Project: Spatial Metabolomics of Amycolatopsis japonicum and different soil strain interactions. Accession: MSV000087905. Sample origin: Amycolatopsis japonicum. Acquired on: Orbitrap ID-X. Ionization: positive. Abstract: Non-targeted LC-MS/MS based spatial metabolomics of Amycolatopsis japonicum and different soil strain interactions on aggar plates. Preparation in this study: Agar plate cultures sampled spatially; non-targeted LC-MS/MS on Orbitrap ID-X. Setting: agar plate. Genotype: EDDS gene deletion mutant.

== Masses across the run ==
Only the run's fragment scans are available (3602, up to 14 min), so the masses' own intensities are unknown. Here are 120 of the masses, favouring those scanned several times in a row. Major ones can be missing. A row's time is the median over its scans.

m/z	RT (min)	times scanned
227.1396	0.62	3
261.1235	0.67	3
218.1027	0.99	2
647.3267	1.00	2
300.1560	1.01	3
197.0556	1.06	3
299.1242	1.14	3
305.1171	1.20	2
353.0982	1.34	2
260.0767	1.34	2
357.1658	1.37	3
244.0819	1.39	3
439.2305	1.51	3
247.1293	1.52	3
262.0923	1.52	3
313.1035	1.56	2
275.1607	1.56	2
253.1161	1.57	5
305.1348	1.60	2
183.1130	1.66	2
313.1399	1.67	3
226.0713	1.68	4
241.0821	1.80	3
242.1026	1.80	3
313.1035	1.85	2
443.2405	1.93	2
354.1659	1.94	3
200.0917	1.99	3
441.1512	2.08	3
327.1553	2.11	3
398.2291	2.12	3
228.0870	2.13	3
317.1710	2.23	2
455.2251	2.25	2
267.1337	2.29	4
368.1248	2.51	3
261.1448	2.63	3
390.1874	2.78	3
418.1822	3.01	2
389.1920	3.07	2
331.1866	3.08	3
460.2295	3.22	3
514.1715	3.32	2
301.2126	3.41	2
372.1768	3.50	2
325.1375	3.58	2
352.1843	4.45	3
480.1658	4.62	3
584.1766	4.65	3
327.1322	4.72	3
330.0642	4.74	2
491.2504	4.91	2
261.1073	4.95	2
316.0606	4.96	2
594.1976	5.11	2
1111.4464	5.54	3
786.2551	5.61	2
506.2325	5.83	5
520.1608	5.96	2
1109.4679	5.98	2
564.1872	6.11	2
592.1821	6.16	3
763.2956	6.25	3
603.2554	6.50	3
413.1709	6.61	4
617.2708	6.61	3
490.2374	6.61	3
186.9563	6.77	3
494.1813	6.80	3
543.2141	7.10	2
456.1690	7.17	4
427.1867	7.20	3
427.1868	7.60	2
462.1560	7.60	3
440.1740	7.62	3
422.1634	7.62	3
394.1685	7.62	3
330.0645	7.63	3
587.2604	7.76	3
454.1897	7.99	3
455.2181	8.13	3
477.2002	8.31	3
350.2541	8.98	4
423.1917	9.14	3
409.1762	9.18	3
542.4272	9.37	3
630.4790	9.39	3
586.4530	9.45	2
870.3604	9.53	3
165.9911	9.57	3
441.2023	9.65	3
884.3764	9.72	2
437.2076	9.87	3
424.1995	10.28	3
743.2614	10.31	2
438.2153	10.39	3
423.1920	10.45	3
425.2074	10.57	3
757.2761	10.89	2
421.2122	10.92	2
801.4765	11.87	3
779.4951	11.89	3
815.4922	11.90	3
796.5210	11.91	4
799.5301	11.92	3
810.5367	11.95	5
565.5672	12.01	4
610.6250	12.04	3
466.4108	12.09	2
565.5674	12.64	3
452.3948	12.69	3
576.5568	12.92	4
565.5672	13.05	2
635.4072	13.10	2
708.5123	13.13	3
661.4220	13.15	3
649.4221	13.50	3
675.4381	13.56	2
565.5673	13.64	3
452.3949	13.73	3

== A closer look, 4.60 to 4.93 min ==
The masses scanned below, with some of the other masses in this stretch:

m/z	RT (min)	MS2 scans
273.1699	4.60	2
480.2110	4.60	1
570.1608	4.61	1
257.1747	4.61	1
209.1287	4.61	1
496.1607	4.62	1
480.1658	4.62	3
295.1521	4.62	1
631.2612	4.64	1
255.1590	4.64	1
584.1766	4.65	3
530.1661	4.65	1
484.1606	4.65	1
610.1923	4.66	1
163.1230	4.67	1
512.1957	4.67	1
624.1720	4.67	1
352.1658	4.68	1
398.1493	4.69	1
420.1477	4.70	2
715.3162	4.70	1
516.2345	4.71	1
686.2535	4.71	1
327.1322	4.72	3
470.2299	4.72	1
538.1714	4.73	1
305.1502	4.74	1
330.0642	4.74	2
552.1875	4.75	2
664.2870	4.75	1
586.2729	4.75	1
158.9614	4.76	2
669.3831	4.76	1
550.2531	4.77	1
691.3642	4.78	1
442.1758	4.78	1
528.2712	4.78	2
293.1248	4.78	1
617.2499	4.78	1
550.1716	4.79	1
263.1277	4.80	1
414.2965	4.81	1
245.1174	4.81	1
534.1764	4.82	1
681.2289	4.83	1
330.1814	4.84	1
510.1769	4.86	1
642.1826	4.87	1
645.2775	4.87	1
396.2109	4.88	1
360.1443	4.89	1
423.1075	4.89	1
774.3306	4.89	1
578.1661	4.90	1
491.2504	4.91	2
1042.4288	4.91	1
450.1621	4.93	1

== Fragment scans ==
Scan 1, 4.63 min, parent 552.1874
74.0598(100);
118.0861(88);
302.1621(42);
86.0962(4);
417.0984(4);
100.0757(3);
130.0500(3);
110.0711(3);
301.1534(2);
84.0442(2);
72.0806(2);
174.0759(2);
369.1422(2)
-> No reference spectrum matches. No confident formula. Low-mass fragments fit 118.0861 C5H12NO2+, 74.0598 C3H8NO+.

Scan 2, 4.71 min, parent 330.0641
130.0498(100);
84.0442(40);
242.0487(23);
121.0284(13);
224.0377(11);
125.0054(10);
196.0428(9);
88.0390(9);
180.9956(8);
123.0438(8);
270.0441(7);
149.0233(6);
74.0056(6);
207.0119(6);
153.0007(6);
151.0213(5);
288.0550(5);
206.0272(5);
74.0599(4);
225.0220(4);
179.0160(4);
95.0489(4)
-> Ion C13H16NO7S+, likely [M+H]+ of C13H15NO7S; structure open. Class: Carboxylic acids and derivatives.
Peak assignments: 242.0487 C10H12NO4S+ (loss of C3H4O3) | 224.0377 C10H10NO3S+ | 207.0119 C10H7O3S+ | 206.0272 C10H8NO2S+ | 196.0428 C9H10NO2S+ | 180.9956 C8H5O3S+ | 153.0007 C7H5O2S+ | 151.0213 C8H7OS+ | 149.0233 C8H5O3+ | 130.0498 C5H8NO3+ | 125.0054 C6H5OS+ | 123.0438 C7H7O2+ | 121.0284 C7H5O2+ | 88.0390 C3H6NO2+ | 84.0442 C4H6NO+ | 74.0599 C3H8NO+ | 74.0056 C2H4NS+

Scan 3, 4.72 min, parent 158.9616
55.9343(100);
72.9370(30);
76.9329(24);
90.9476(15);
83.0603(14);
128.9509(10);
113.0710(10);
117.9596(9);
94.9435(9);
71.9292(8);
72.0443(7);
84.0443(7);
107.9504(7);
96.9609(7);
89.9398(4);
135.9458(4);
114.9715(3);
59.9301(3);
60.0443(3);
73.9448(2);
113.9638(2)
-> Reads as salt cluster ion.

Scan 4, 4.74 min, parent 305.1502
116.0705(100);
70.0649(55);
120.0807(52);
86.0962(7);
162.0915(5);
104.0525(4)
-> Likely CC(=O)NC(Cc1ccccc1)C(=O)N1CCCC1C(=O)O or a close isomer (C16H20N2O4, [M+H]+). Class: Carboxylic acids and derivatives.
Peak assignments: 162.0915 C10H12NO+ | 120.0807 C8H10N+ | 116.0705 C5H10NO2+ | 86.0962 C5H12N+ | 70.0649 C4H8N+

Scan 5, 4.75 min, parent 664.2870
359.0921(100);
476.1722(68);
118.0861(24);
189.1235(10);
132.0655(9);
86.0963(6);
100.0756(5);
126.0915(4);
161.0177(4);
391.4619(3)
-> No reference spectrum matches. No confident formula. Low-mass fragments fit 132.0655 C5H10NO3+, 118.0861 C5H12NO2+, 100.0756 C5H10NO+, 86.0963 C5H12N+.

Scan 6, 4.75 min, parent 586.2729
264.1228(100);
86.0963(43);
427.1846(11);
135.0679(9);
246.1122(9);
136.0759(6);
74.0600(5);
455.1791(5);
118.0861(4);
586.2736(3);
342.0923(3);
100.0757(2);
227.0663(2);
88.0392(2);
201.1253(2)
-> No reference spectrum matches. No confident formula. Low-mass fragments fit 136.0759 C8H10NO+, 86.0963 C5H12N+. Possible markers: 86.0963 (leucine or isoleucine immonium).

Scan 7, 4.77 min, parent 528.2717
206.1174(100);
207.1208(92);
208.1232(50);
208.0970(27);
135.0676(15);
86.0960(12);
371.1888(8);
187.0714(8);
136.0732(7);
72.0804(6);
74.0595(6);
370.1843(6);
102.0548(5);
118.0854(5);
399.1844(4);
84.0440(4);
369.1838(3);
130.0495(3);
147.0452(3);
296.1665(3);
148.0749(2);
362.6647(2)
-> Best ion formula, uncertain: C28H38N3O7+. A better scan would help confirm this.
Possible structures for C28H37N3O7 [M+H]+ (probability): CCN(C(=O)C(Cc1ccccc1)NC(=O)OC(C)(C)C)C(C(=O)NCC(=O)OC)c1ccc(O)c(C)c1, p=13% | none of these, p=87%
Peak assignments: 208.0970 C11H14NO3+ | 206.1174 C12H16NO2+ | 187.0714 C7H11N2O4+ | 135.0676 C8H9NO+• | 118.0854 C5H12NO2+ | 102.0548 C4H8NO2+ | 86.0960 C5H12N+ | 74.0595 C3H8NO+ | 72.0804 C4H10N+

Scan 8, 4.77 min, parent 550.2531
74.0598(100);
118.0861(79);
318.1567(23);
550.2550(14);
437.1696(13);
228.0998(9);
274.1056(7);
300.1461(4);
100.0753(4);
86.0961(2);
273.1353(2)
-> Best ion formula, uncertain: C28H37N3NaO7+. Another ion of the same compound would help confirm this.
Peak assignments: 550.2550 precursor | 318.1567 C18H21N3NaO+ | 300.1461 C18H19N3Na+ | 274.1056 C13H17NNaO4+ | 228.0998 C12H15NNaO2+ | 118.0861 C5H12NO2+ | 100.0753 C5H10NO+ | 74.0598 C3H8NO+

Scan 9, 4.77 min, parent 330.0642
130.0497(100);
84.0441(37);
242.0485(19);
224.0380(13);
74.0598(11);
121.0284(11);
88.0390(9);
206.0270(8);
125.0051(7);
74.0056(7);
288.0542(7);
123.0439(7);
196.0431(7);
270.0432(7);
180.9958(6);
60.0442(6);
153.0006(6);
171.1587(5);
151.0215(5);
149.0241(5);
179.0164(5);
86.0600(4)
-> Ion C13H16NO7S+, likely [M+H]+ of C13H15NO7S; structure open. Class: Carboxylic acids and derivatives.
Peak assignments: 288.0542 C11H14NO6S+ (loss of C2H2O) | 270.0432 C11H12NO5S+ (loss of C2H4O2) | 242.0485 C10H12NO4S+ (loss of C3H4O3) | 224.0380 C10H10NO3S+ | 206.0270 C10H8NO2S+ | 196.0431 C9H10NO2S+ | 180.9958 C8H5O3S+ | 179.0164 C9H7O2S+ | 153.0006 C7H5O2S+ | 151.0215 C8H7OS+ | 149.0241 C8H5O3+ | 130.0497 C5H8NO3+ | 125.0051 C6H5OS+ | 123.0439 C7H7O2+ | 121.0284 C7H5O2+ | 88.0390 C3H6NO2+ | 84.0441 C4H6NO+ | 74.0598 C3H8NO+ | 74.0056 C2H4NS+ | 60.0442 C2H6NO+

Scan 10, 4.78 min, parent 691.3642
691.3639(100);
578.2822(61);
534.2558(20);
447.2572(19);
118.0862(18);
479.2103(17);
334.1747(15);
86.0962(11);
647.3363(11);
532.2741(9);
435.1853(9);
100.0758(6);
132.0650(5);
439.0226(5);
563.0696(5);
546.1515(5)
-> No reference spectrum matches. No confident formula. Low-mass fragments fit 132.0650 C5H10NO3+, 118.0862 C5H12NO2+, 100.0758 C5H10NO+, 86.0962 C5H12N+. Possible markers: 86.0962 (leucine or isoleucine immonium).

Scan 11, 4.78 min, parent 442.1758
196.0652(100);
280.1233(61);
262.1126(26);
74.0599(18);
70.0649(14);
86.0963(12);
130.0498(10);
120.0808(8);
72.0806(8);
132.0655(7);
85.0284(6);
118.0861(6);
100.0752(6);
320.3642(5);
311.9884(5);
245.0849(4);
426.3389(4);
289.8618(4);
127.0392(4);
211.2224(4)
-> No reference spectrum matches. No confident formula. Mass differences fit C6H10O5 to 280.1233, C6H12O6 to 262.1126. Low-mass fragments fit 132.0655 C5H10NO3+, 130.0498 C5H8NO3+, 120.0808 C8H10N+, 118.0861 C5H12NO2+, 100.0752 C5H10NO+, 86.0963 C5H12N+, 85.0284 C4H5O2+, 74.0599 C3H8NO+, 72.0806 C4H10N+, 70.0649 C4H8N+.

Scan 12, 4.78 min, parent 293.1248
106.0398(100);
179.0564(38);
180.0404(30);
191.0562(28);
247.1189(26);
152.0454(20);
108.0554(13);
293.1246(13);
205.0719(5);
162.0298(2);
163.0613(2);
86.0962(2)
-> Best ion formula, uncertain: C13H17N4O4+.
Peak assignments: 293.1246 precursor | 247.1189 C12H15N4O2+ (loss of CH2O2) | 205.0719 C9H9N4O2+ (loss of C4H8O2) | 191.0562 C8H7N4O2+ | 180.0404 C7H6N3O3+ | 179.0564 C7H7N4O2+ | 152.0454 C6H6N3O2+ | 108.0554 C5H6N3+ | 106.0398 C5H4N3+

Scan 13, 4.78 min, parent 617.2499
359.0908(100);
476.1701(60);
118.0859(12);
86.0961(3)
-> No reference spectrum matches. Tentative formulas, best first: C34H37N2O9+, score 0.33. Low-mass fragments fit 118.0859 C5H12NO2+.

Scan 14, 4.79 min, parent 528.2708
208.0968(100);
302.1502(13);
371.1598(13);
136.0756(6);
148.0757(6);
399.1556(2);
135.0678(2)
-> Best ion formula, uncertain: C28H38N3O7+.
Possible structures for C28H37N3O7 [M+H]+ (probability): CCN(C(=O)C(Cc1ccccc1)NC(=O)OC(C)(C)C)C(C(=O)NCC(=O)OC)c1ccc(O)c(C)c1, p=17% | none of these, p=83%
Peak assignments: 371.1598 C20H23N2O5+ | 302.1502 C16H20N3O3+ | 208.0968 C11H14NO3+ | 148.0757 C9H10NO+ | 136.0756 C8H10NO+

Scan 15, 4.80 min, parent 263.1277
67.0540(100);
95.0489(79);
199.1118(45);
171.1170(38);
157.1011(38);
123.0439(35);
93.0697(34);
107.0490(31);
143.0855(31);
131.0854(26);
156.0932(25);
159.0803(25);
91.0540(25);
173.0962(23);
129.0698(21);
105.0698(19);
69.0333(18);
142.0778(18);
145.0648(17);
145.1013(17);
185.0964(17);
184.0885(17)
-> The ion is C15H19O4+.
Peak assignments: 199.1118 C14H15O+ (loss of CH2O2 + H2O) | 185.0964 C13H13O+ (loss of C2H6O3) | 184.0885 C13H12O+• | 173.0962 C12H13O+ (loss of C3H6O3) | 171.1170 C13H15+ (loss of C2H4O4) | 159.0803 C11H11O+ | 157.1011 C12H13+ | 156.0932 C12H12+• | 145.1013 C11H13+ | 145.0648 C10H9O+ | 143.0855 C11H11+ | 142.0778 C11H10+• | 131.0854 C10H11+ | 129.0698 C10H9+ | 123.0439 C7H7O2+ | 107.0490 C7H7O+ | 105.0698 C8H9+ | 95.0489 C6H7O+ | 93.0697 C7H9+ | 91.0540 C7H7+ | 69.0333 C4H5O+ | 67.0540 C5H7+

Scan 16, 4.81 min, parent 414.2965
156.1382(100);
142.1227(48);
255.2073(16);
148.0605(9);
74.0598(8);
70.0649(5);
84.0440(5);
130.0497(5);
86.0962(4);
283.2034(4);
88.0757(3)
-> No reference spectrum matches. Tentative formulas, best first: C21H40N3O5+, score 0.80. The first would be C21H39N3O5 as [M+H]+. Assuming C21H40N3O5+: assigned ions: 255.2073 C14H27N2O2+, 156.1382 C9H18NO+, 148.0605 C5H10NO4+, 142.1227 C8H16NO+, 130.0497 C5H8NO3+, 84.0440 C4H6NO+, 74.0598 C3H8NO+, 70.0649 C4H8N+.

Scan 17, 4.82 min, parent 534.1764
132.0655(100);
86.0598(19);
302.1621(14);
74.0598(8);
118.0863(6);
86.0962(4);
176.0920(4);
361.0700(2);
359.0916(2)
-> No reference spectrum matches. Tentative formulas, best first: C29H28NO9+, score 0.81. Assuming C29H28NO9+: peaks explained: 176.0920 C7H14NO4+, 132.0655 C5H10NO3+, 118.0863 C5H12NO2+, 86.0962 C5H12N+, 86.0598 C4H8NO+, 74.0598 C3H8NO+.

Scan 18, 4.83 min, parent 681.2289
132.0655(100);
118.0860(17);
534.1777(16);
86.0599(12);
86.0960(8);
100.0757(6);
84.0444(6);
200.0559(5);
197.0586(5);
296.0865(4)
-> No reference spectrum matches. Tentative formulas, best first: C26H41N4O15S+, score 0.12. Low-mass fragments fit 132.0655 C5H10NO3+, 118.0860 C5H12NO2+, 100.0757 C5H10NO+, 86.0960 C5H12N+, 86.0599 C4H8NO+, 84.0444 C4H6NO+.

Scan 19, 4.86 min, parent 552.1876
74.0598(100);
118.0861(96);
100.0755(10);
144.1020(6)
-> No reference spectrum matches. Tentative formulas, best first: C29H30NO10+, score 0.72. Assuming C29H30NO10+: peaks explained: 144.1020 C7H14NO2+, 118.0861 C5H12NO2+, 100.0755 C5H10NO+, 74.0598 C3H8NO+.

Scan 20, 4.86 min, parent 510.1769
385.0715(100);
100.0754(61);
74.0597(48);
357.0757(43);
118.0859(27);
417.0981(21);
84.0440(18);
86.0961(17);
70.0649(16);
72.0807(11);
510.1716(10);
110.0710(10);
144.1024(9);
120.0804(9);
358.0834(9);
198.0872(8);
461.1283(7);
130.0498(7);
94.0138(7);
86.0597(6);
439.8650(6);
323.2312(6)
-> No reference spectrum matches. No confident formula. Low-mass fragments fit 130.0498 C5H8NO3+, 120.0804 C8H10N+, 118.0859 C5H12NO2+, 110.0710 C5H8N3+, 100.0754 C5H10NO+, 86.0961 C5H12N+, 86.0597 C4H8NO+, 84.0440 C4H6NO+, 74.0597 C3H8NO+, 72.0807 C4H10N+, 70.0649 C4H8N+. Possible markers: 86.0961 (leucine or isoleucine immonium), 84.0440 (glutamate or glutamine fragment), 70.0649 (proline immonium).

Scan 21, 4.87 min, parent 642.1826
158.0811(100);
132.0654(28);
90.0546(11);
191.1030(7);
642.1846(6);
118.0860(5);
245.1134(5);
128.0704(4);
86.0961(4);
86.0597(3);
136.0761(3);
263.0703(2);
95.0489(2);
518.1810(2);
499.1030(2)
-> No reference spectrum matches. No confident formula. Low-mass fragments fit 158.0811 C7H12NO3+, 132.0654 C5H10NO3+, 90.0546 C3H8NO2+.

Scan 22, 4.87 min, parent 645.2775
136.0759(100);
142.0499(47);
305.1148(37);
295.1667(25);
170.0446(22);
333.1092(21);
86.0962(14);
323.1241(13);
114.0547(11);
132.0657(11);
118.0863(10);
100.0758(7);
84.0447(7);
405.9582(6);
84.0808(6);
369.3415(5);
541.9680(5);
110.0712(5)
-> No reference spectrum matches. No confident formula. Low-mass fragments fit 170.0446 C7H8NO4+, 142.0499 C6H8NO3+, 136.0759 C8H10NO+, 132.0657 C5H10NO3+, 118.0863 C5H12NO2+, 114.0547 C5H8NO2+, 110.0712 C5H8N3+, 100.0758 C5H10NO+, 86.0962 C5H12N+, 84.0808 C5H10N+, 84.0447 C4H6NO+. Possible markers: 136.0759 (tyrosine immonium).

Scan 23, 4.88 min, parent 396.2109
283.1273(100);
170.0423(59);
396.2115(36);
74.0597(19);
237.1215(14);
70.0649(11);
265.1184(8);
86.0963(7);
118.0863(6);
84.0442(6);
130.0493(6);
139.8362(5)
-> Best ion formula, uncertain: C17H31N3NaO6+.
Peak assignments: 396.2115 precursor | 283.1273 C11H20N2NaO5+ | 237.1215 C10H18N2NaO3+ | 170.0423 C5H9NNaO4+ | 130.0493 C5H8NO3+ | 118.0863 C5H12NO2+ | 86.0963 C5H12N+ | 84.0442 C4H6NO+ | 74.0597 C3H8NO+ | 70.0649 C4H8N+

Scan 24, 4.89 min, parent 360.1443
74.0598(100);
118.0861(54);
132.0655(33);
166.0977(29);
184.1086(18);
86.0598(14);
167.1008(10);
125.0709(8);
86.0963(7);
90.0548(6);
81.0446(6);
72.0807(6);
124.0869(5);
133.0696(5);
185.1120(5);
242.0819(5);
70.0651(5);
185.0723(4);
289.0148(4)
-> Best ion formula, uncertain: C19H22NO6+. This spectrum alone may not be enough to confirm it.
Peak assignments: 242.0819 C14H12NO3+

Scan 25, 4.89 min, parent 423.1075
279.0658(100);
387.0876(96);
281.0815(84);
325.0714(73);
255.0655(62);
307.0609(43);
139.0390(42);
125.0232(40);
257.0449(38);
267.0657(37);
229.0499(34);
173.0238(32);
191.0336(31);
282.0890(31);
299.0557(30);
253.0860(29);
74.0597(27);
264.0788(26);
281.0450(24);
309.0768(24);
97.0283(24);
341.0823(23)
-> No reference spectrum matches. No confident formula. Mass differences fit C2H8NO4P to 282.0890. Low-mass fragments fit 139.0390 C7H7O3+, 125.0232 C6H5O3+, 97.0283 C5H5O2+, 74.0597 C3H8NO+.

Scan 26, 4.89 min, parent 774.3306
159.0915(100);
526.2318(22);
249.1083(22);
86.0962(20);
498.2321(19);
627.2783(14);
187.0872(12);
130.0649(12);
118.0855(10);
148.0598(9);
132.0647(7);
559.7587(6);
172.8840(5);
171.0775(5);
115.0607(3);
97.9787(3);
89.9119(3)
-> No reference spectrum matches. No confident formula. Low-mass fragments fit 159.0915 C10H11N2+, 130.0649 C9H8N+, 86.0962 C5H12N+. Possible markers: 159.0915 (tryptophan immonium), 86.0962 (leucine or isoleucine immonium).

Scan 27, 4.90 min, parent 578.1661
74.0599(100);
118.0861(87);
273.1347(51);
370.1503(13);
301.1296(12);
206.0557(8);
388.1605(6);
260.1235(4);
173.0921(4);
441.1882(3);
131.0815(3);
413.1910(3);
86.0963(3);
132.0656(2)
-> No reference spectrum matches. No confident formula. Low-mass fragments fit 118.0861 C5H12NO2+, 74.0599 C3H8NO+.

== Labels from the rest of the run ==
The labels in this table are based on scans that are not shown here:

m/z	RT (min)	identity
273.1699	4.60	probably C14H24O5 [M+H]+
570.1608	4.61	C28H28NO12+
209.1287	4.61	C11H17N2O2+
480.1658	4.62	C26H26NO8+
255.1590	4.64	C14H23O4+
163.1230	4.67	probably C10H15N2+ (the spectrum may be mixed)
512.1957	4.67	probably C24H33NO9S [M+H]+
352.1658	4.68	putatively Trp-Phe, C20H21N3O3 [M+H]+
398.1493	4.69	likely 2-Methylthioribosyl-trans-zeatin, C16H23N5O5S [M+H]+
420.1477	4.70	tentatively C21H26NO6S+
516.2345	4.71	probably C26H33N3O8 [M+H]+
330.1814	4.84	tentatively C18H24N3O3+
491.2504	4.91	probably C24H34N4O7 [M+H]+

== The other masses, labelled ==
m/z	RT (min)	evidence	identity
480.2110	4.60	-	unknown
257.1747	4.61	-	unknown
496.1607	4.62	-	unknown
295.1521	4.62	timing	probably [M+Na]+ of the molecule that gives 273.1699 (C14H24O5)
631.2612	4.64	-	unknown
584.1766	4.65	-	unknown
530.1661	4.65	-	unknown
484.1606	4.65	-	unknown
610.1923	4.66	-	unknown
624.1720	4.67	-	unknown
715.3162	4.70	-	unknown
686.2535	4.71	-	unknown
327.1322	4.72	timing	probably [M+Na]+ of the molecule that gives 305.1502 (likely CC(=O)NC(Cc1ccccc1)C(=O)N1CCCC1C(=O)O or an isomer)
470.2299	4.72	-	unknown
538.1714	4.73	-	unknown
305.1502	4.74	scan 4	likely CC(=O)NC(Cc1ccccc1)C(=O)N1CCCC1C(=O)O or an isomer, C16H20N2O4 [M+H]+
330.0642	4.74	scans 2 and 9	probably C13H15NO7S [M+H]+
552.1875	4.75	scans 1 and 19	unknown
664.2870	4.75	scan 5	unknown
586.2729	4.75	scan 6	unknown
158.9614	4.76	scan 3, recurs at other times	probably a salt cluster ion (perhaps background, or a peak's tail)
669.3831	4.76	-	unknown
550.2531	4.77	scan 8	tentatively C28H37N3NaO7+
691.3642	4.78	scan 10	unknown
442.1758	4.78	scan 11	unknown
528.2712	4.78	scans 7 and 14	tentatively C28H38N3O7+
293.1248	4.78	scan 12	tentatively C13H17N4O4+
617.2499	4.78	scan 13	unknown
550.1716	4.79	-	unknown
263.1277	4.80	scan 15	C15H19O4+
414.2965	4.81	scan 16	unknown
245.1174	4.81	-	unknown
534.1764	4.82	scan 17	unknown
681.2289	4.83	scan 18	unknown
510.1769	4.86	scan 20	unknown
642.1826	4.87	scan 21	unknown
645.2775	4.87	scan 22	unknown
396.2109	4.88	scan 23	tentatively C17H31N3NaO6+
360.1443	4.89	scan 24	tentatively C19H22NO6+
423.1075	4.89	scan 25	unknown
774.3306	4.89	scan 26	unknown
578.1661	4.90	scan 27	unknown
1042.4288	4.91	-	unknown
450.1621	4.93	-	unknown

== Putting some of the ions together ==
- At 4.60 min, 2 masses probably come from one molecule, C14H24O5: 273.1699 [M+H]+ and 295.1521 [M+Na]+.
- At 4.74 min, 2 masses probably come from one molecule, likely CC(=O)NC(Cc1ccccc1)C(=O)N1CCCC1C(=O)O or an isomer (C16H20N2O4): 305.1502 [M+H]+ and 327.1322 [M+Na]+.